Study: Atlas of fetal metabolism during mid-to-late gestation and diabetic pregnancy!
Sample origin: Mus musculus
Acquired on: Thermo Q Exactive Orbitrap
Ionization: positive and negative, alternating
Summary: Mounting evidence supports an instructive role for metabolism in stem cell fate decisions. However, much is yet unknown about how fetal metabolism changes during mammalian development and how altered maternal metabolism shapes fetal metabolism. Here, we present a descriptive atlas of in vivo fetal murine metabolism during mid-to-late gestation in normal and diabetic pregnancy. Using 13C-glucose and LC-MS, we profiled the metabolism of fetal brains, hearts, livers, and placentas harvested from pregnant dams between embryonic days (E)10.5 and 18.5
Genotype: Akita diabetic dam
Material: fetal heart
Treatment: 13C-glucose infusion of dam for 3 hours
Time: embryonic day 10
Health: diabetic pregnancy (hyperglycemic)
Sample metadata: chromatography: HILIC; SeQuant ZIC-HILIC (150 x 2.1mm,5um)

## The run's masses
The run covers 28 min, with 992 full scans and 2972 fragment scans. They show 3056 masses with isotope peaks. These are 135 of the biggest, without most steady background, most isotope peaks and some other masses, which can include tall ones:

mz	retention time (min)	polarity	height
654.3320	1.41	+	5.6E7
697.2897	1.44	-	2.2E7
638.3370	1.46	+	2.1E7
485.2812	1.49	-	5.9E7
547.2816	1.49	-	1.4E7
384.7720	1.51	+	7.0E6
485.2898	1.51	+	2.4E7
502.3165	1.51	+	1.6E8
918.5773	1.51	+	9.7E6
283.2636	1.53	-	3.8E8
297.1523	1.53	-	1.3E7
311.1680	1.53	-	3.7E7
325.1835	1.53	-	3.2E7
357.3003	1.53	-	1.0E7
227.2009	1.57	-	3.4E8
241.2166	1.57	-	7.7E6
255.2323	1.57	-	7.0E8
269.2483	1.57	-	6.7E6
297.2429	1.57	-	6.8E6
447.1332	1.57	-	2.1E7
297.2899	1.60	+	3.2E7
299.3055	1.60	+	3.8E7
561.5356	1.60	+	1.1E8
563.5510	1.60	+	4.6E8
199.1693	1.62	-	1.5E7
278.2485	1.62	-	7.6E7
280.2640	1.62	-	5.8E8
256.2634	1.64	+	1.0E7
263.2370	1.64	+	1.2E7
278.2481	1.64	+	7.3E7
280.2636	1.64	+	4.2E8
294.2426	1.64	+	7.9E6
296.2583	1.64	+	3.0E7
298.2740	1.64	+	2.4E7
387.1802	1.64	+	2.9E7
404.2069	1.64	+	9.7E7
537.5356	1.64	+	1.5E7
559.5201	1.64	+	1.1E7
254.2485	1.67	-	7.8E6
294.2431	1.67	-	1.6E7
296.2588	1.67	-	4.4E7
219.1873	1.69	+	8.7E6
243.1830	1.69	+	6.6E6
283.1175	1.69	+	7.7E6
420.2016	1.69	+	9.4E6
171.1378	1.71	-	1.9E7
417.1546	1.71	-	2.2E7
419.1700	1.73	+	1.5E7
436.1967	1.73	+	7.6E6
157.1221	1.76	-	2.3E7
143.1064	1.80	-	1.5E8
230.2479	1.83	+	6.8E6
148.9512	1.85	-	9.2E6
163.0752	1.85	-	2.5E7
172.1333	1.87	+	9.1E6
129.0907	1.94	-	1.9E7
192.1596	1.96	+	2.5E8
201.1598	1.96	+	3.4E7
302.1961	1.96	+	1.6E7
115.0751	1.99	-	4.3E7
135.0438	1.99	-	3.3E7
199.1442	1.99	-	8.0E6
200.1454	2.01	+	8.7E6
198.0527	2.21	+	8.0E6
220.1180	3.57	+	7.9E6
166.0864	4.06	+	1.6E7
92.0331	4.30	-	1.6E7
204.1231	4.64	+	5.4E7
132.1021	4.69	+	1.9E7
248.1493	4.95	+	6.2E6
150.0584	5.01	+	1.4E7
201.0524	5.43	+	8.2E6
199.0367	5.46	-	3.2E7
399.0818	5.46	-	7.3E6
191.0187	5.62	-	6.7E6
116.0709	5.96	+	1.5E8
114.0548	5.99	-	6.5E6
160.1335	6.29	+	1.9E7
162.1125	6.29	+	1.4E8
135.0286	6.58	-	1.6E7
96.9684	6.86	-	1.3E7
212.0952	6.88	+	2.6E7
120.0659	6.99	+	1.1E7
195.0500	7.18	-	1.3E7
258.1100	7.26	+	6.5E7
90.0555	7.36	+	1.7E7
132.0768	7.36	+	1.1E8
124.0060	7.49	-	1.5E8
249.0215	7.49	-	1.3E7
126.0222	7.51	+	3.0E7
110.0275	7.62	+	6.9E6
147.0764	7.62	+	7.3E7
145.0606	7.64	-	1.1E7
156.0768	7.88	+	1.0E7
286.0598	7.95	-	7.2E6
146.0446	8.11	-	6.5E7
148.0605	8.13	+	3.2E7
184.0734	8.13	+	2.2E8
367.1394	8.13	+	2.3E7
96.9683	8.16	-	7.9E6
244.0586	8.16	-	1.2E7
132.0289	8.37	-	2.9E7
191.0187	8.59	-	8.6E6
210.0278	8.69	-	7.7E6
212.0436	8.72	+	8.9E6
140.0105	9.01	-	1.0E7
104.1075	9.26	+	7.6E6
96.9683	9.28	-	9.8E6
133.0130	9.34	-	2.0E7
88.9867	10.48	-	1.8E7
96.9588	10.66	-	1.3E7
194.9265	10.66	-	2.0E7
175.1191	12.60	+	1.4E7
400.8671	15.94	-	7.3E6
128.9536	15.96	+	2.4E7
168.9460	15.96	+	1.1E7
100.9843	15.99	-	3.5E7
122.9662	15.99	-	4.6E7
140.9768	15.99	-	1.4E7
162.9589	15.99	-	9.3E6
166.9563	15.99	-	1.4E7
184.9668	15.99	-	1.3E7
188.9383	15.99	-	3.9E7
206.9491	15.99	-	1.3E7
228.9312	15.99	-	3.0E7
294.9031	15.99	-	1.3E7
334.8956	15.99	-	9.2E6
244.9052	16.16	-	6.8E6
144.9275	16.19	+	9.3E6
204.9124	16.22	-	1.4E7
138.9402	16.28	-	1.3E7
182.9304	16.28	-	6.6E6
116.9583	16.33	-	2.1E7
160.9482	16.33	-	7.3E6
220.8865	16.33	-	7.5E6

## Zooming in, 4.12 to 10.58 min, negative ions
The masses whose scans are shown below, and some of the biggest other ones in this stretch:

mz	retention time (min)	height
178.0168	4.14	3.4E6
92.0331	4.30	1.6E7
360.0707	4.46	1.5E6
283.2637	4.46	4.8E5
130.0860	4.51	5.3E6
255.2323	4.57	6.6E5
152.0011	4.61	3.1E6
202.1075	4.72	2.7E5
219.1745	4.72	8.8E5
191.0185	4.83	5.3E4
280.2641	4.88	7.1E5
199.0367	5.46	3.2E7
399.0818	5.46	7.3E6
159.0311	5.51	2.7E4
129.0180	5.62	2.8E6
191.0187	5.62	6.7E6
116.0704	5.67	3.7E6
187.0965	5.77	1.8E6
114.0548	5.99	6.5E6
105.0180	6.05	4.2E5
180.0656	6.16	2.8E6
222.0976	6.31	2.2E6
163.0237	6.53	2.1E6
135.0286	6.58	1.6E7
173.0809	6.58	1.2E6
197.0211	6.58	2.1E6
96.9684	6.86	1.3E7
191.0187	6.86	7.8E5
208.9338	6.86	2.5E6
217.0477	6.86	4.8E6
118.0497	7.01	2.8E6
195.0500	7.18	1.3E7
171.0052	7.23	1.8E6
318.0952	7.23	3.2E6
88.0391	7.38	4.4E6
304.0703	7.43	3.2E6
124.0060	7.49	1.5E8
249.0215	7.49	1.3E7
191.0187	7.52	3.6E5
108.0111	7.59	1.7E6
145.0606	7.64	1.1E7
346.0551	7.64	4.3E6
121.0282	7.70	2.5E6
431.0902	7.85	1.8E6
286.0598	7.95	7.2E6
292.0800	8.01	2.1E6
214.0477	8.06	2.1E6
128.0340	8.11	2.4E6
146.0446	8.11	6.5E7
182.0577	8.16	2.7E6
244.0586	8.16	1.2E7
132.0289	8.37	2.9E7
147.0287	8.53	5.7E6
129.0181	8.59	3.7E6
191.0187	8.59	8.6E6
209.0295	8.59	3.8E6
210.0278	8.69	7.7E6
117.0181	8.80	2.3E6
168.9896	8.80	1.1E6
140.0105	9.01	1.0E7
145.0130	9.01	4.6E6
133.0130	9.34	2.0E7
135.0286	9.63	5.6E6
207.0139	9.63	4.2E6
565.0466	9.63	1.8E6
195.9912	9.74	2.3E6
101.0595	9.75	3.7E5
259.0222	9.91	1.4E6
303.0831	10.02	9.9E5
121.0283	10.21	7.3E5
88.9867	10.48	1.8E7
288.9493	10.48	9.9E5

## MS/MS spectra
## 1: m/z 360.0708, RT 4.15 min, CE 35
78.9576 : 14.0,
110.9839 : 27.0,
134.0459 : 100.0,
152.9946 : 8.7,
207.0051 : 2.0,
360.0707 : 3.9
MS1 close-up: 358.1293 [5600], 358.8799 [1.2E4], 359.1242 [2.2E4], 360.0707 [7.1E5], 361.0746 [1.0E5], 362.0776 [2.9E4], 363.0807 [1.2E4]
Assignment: [M-H]- of C11H16N5O7P, probably COP(=O)(O)OCC1OC(n2cnc3c(N)ncnc32)C(O)C1O. Likely class: Purine nucleotides.
Chance of each structure for C11H16N5O7P [M-H]-: COP(=O)(O)OCC1OC(n2cnc3c(N)ncnc32)C(O)C1O: 0.72; COP(=O)(O)OC1C(CO)OC(n2cnc3c(N)ncnc32)C1O: 0.03; not listed: 0.25
Annotated peaks: 134.0459 C4H8NO4-; 360.0707 precursor

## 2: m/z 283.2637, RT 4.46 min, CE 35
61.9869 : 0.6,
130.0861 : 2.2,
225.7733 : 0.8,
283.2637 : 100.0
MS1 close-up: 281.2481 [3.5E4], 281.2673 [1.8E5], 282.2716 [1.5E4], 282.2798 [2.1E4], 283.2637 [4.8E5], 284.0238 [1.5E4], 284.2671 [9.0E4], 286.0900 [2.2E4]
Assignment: Tentative composition C18H35O2-.

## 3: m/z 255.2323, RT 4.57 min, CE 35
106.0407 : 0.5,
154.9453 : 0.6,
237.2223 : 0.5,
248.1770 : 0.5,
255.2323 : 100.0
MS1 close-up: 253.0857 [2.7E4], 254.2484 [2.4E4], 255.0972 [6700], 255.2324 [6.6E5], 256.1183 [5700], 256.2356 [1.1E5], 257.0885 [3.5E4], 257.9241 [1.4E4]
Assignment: Tentative composition C16H31O2-.

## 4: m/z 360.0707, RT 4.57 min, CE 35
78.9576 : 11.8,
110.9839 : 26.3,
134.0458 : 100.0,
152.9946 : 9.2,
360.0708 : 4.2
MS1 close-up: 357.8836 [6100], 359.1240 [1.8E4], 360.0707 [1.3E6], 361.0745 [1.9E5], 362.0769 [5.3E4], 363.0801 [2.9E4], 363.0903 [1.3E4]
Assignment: [M-H]- of C11H16N5O7P, probably COP(=O)(O)OCC1OC(n2cnc3c(N)ncnc32)C(O)C1O. Likely class: Purine nucleotides.
Chance of each structure for C11H16N5O7P [M-H]-: COP(=O)(O)OCC1OC(n2cnc3c(N)ncnc32)C(O)C1O: 0.72; COP(=O)(O)OC1C(CO)OC(n2cnc3c(N)ncnc32)C1O: 0.03; not listed: 0.25
Annotated peaks: 134.0458 C4H8NO4-; 360.0708 precursor

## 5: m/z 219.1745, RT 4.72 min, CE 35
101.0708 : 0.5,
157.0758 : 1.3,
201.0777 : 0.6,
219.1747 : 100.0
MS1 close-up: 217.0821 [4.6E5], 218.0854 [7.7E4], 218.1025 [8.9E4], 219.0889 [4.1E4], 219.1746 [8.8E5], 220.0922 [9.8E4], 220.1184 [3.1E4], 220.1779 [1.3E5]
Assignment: Tentative composition C15H23O-. A better scan would help confirm this.

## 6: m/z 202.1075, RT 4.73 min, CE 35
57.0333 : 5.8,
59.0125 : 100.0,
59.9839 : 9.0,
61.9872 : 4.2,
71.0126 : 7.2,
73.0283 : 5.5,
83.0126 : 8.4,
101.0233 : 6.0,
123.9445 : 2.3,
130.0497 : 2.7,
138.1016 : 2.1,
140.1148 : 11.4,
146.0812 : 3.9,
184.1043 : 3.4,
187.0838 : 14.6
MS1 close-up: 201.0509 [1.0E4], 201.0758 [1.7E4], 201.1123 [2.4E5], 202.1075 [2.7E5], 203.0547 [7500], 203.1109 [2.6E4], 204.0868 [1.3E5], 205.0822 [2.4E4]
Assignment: C9H16NO4-; most likely C9H17NO4 as [M-H]-. No structure assigned.

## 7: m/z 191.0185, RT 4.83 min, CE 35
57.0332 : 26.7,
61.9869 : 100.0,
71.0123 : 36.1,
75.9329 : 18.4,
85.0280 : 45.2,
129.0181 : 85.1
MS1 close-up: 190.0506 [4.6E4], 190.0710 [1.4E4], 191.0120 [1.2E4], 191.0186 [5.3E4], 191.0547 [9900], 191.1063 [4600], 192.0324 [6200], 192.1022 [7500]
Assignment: Tentative composition C6H7O7-. A better scan would help confirm this.

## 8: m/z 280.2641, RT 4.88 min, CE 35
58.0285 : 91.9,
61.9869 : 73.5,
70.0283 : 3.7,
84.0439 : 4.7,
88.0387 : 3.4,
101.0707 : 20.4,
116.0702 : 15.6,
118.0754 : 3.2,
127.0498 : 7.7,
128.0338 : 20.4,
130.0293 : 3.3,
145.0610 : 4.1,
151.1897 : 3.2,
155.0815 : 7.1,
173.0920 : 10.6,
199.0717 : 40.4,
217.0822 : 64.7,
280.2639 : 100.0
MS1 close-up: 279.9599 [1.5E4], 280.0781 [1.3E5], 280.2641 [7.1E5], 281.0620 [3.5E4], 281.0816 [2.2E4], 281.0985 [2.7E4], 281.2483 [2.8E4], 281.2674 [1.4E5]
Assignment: Tentative composition C18H34NO-. A better scan would help confirm this. Some main peaks are unassigned, so the spectrum may be mixed.

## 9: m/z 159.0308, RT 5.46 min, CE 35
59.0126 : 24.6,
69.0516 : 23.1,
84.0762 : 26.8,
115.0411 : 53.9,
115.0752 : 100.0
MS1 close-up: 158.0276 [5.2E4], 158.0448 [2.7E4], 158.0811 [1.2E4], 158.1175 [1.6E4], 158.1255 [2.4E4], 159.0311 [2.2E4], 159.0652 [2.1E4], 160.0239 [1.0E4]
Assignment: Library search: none. No formula scored well. Neutral losses: CO2 to 115.0411. Low-mass fragments fit 115.0411 C5H7O3-. The spectrum may be mixed.

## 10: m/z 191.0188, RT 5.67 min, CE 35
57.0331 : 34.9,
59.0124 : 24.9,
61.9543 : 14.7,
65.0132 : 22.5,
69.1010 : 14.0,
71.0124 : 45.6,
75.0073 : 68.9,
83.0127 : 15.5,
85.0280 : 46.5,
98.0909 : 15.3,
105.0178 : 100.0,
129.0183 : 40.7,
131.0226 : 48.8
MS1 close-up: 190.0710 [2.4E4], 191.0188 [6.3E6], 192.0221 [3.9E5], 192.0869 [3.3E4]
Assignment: Tentative composition C6H7O7-. A better scan would help confirm this.

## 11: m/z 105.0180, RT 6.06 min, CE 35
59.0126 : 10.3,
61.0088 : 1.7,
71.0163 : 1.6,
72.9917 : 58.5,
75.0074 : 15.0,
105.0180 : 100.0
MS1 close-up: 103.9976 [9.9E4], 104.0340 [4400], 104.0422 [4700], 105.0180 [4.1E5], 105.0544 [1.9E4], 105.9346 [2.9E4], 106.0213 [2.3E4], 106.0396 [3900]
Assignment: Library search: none. No formula scored well. Neutral losses: CH2O to 75.0074, CH4O to 72.9917, CH2O2 to 59.0126.

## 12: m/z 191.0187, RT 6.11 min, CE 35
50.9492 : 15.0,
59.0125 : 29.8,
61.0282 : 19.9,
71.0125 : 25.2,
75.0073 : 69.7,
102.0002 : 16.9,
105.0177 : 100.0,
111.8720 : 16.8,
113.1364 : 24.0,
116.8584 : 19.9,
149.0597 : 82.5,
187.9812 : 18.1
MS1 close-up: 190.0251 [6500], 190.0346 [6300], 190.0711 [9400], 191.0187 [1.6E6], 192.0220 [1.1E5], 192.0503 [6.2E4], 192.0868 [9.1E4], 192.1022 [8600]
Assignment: Tentative composition C6H7O7-. A better scan would help confirm this. Some main peaks are unassigned, so the spectrum may be mixed.

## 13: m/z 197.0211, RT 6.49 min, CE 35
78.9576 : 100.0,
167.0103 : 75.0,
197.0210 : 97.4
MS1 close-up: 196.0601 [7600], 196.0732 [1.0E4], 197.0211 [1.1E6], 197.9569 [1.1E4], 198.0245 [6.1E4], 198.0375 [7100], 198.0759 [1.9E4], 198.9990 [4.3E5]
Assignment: Reads as inorganic or metal-containing ion.

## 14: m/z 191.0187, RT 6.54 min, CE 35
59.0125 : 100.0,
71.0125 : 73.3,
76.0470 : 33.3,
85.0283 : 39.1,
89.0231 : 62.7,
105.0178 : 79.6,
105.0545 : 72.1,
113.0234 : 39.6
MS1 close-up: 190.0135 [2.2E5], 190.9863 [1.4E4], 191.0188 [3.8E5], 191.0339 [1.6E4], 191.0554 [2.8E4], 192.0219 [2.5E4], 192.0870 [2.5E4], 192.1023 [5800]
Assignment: Ion formula C6H7O7-; adduct and structure open. A better scan would help confirm this.

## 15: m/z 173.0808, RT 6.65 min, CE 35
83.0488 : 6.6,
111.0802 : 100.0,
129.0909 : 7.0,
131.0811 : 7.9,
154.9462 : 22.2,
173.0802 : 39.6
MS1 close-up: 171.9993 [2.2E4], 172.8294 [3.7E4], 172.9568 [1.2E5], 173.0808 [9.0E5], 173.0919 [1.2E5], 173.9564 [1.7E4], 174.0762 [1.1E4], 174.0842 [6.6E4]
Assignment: Tentative composition C8H13O4-. A better scan would help confirm this.

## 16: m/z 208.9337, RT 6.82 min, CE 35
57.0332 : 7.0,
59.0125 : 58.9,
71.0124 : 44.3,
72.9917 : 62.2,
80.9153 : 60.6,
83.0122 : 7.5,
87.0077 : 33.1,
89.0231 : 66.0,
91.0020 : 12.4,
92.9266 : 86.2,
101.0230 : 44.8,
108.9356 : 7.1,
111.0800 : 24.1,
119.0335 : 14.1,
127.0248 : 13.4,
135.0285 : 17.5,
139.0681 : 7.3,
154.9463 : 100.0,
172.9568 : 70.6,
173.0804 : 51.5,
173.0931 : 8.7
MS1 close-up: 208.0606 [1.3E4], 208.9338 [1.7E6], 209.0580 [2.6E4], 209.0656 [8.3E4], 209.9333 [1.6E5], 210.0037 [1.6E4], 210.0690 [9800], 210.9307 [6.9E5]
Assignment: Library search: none. No formula scored well. Neutral losses: HCl to 172.9568.

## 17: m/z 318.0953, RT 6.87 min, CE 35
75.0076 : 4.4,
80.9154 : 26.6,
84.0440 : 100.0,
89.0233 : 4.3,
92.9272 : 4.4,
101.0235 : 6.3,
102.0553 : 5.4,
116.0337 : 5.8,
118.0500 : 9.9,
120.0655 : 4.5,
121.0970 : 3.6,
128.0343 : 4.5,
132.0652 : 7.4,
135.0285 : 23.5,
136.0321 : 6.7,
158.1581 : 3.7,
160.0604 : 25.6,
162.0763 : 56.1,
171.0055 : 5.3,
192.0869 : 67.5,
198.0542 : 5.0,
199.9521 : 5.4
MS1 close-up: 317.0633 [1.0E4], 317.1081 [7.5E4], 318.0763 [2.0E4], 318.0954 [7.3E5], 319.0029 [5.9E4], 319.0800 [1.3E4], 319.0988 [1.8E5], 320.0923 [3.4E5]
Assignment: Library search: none. No formula scored well.

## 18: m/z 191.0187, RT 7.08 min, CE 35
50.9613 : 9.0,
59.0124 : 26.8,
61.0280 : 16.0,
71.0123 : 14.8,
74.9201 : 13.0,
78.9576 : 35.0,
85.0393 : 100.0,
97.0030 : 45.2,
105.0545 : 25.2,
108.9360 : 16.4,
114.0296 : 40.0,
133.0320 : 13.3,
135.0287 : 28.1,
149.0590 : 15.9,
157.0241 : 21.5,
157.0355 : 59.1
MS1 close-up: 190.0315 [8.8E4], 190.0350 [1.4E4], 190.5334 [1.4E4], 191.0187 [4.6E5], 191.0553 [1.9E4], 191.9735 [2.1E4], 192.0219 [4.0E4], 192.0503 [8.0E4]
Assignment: Ion formula C6H7O7-; adduct and structure open. A better scan would help confirm this. Some main peaks are unassigned, so the spectrum may be mixed.

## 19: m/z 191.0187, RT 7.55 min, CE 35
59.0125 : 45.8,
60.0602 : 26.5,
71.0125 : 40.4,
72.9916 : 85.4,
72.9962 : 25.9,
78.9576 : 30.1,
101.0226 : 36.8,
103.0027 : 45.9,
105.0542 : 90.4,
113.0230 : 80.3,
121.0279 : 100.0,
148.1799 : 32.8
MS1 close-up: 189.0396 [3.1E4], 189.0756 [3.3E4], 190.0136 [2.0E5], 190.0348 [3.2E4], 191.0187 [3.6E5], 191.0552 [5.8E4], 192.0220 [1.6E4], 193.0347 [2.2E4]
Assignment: Ion formula C6H7O7-; adduct and structure open. A better scan would help confirm this. Some main peaks are unassigned, so the spectrum may be mixed.

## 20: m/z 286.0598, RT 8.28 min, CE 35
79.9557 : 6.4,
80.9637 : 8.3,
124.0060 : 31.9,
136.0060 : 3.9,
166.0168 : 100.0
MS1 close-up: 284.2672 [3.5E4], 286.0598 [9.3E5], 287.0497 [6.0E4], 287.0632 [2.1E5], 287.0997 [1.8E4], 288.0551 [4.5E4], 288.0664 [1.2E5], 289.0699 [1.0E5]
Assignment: C8H16NO8S-; most likely C8H17NO8S as [M-H]-. No structure assigned.

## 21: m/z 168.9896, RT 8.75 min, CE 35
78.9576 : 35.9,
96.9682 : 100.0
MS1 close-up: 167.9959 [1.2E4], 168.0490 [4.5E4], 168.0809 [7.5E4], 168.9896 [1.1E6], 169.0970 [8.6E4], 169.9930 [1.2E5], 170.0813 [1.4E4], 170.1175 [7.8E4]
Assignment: [M-H]- of C3H7O6P, probably Dihydroxyacetone phosphate, O=C(CO)COP(=O)(O)O.

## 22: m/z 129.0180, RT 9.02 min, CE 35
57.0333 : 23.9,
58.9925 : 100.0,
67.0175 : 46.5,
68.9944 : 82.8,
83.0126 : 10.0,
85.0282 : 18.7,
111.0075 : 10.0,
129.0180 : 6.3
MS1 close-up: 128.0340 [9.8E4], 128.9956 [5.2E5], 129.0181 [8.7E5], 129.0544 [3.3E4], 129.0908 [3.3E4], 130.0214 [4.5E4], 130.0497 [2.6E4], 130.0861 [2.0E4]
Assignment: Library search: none. No formula scored well. Neutral losses: CO2 to 85.0282, CH2O2 to 83.0126.

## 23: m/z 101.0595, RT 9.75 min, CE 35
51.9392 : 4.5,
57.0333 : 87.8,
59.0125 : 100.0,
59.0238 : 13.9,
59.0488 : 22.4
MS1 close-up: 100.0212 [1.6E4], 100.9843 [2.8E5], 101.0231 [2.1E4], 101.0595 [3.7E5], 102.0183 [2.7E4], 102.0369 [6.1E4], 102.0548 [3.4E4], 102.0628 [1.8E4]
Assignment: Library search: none. No formula scored well. Neutral losses: C2H2O to 59.0488, C3H6 to 59.0125.

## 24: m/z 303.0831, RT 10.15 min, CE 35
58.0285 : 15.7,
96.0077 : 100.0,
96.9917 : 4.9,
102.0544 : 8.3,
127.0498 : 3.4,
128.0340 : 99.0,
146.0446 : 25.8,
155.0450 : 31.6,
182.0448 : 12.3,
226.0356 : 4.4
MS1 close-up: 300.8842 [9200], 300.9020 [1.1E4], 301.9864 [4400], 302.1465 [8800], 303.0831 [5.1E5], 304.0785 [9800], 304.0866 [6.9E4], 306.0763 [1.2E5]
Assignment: Putatively spaglumic acid (C11H16N2O8, [M-H]-): CC(=O)NC(CC(=O)O)C(=O)NC(CCC(=O)O)C(=O)O. (Organic acids and derivatives / Carboxylic acids and derivatives).
Annotated peaks: 226.0356 C9H8NO6- (C2H7NO2 lost)

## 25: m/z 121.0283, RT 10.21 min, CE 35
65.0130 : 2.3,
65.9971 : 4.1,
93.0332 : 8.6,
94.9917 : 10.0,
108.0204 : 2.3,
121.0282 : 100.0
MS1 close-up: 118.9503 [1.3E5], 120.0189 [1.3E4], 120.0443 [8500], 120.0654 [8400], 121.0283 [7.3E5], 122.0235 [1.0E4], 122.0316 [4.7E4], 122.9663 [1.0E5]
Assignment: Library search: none. No formula scored well. Neutral losses: CO to 93.0332. Low-mass fragments fit 108.0204 C4H2N3O-.

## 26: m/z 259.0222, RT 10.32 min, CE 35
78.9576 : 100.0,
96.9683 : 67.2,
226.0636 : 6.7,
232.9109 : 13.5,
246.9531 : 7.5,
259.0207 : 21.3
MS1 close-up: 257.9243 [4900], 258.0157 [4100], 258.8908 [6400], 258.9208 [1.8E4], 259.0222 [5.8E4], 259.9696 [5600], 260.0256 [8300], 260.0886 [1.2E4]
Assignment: Tentative composition C6H12O9P-.

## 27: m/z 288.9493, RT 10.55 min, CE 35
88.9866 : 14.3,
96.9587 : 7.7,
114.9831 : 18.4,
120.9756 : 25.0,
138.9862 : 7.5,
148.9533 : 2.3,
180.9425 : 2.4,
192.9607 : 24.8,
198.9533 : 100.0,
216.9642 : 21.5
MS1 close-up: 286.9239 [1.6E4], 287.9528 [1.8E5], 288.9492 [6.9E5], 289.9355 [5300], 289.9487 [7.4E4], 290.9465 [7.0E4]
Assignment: Reads as inorganic or metal-containing ion.

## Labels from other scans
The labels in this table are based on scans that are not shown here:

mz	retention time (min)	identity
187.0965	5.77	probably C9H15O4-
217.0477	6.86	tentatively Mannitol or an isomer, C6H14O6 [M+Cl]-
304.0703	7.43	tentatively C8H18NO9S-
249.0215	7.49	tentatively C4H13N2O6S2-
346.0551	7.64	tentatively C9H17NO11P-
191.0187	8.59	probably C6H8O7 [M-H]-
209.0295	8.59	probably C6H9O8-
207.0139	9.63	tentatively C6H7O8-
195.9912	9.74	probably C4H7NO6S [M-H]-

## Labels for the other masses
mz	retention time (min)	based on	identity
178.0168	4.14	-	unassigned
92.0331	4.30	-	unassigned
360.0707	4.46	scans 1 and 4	likely COP(=O)(O)OCC1OC(n2cnc3c(N)ncnc32)C(O)C1O, C11H16N5O7P [M-H]-
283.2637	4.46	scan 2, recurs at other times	tentatively C18H35O2- (perhaps background, or a peak's tail)
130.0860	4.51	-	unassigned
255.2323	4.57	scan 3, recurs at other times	tentatively C16H31O2- (perhaps background, or a peak's tail)
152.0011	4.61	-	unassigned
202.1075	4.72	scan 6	probably C9H17NO4 [M-H]-
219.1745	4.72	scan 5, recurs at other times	tentatively C15H23O- (perhaps background, or a peak's tail)
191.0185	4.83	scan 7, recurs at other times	tentatively C6H7O7- (perhaps background, or a peak's tail)
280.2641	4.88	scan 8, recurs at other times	tentatively C18H34NO- (the spectrum may be mixed) (perhaps background, or a peak's tail)
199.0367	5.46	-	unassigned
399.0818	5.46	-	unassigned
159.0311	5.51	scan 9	unassigned
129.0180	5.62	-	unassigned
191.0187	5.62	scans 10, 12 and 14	tentatively C6H7O7-
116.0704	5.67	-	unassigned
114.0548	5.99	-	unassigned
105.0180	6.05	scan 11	unassigned
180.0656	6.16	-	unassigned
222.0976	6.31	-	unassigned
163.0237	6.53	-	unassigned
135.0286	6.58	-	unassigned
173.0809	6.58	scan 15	tentatively C8H13O4-
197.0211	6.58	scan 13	probably an inorganic or metal-containing ion
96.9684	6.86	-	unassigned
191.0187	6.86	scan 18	probably C6H7O7- (the spectrum may be mixed)
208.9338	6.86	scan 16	unassigned
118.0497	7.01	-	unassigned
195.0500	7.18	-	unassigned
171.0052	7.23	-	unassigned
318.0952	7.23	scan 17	unassigned
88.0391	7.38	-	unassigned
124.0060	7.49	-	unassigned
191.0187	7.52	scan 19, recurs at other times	probably C6H7O7- (the spectrum may be mixed) (perhaps background, or a peak's tail)
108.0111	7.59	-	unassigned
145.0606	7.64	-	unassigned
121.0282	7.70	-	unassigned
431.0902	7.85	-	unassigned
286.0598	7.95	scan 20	probably C8H17NO8S [M-H]-
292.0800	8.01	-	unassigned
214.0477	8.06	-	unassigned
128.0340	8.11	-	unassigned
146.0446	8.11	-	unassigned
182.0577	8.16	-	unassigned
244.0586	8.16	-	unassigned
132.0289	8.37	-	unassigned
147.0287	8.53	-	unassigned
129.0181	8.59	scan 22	unassigned
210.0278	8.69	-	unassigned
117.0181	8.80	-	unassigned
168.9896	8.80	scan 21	likely Dihydroxyacetone phosphate, C3H7O6P [M-H]-
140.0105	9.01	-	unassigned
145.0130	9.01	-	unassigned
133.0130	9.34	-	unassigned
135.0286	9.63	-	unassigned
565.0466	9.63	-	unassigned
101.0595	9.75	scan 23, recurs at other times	unassigned (perhaps background, or a peak's tail)
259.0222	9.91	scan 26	tentatively C6H12O9P-
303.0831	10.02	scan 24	putatively spaglumic acid, C11H16N2O8 [M-H]-
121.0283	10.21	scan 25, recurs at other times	unassigned (perhaps background, or a peak's tail)
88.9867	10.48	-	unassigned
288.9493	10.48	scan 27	probably an inorganic or metal-containing ion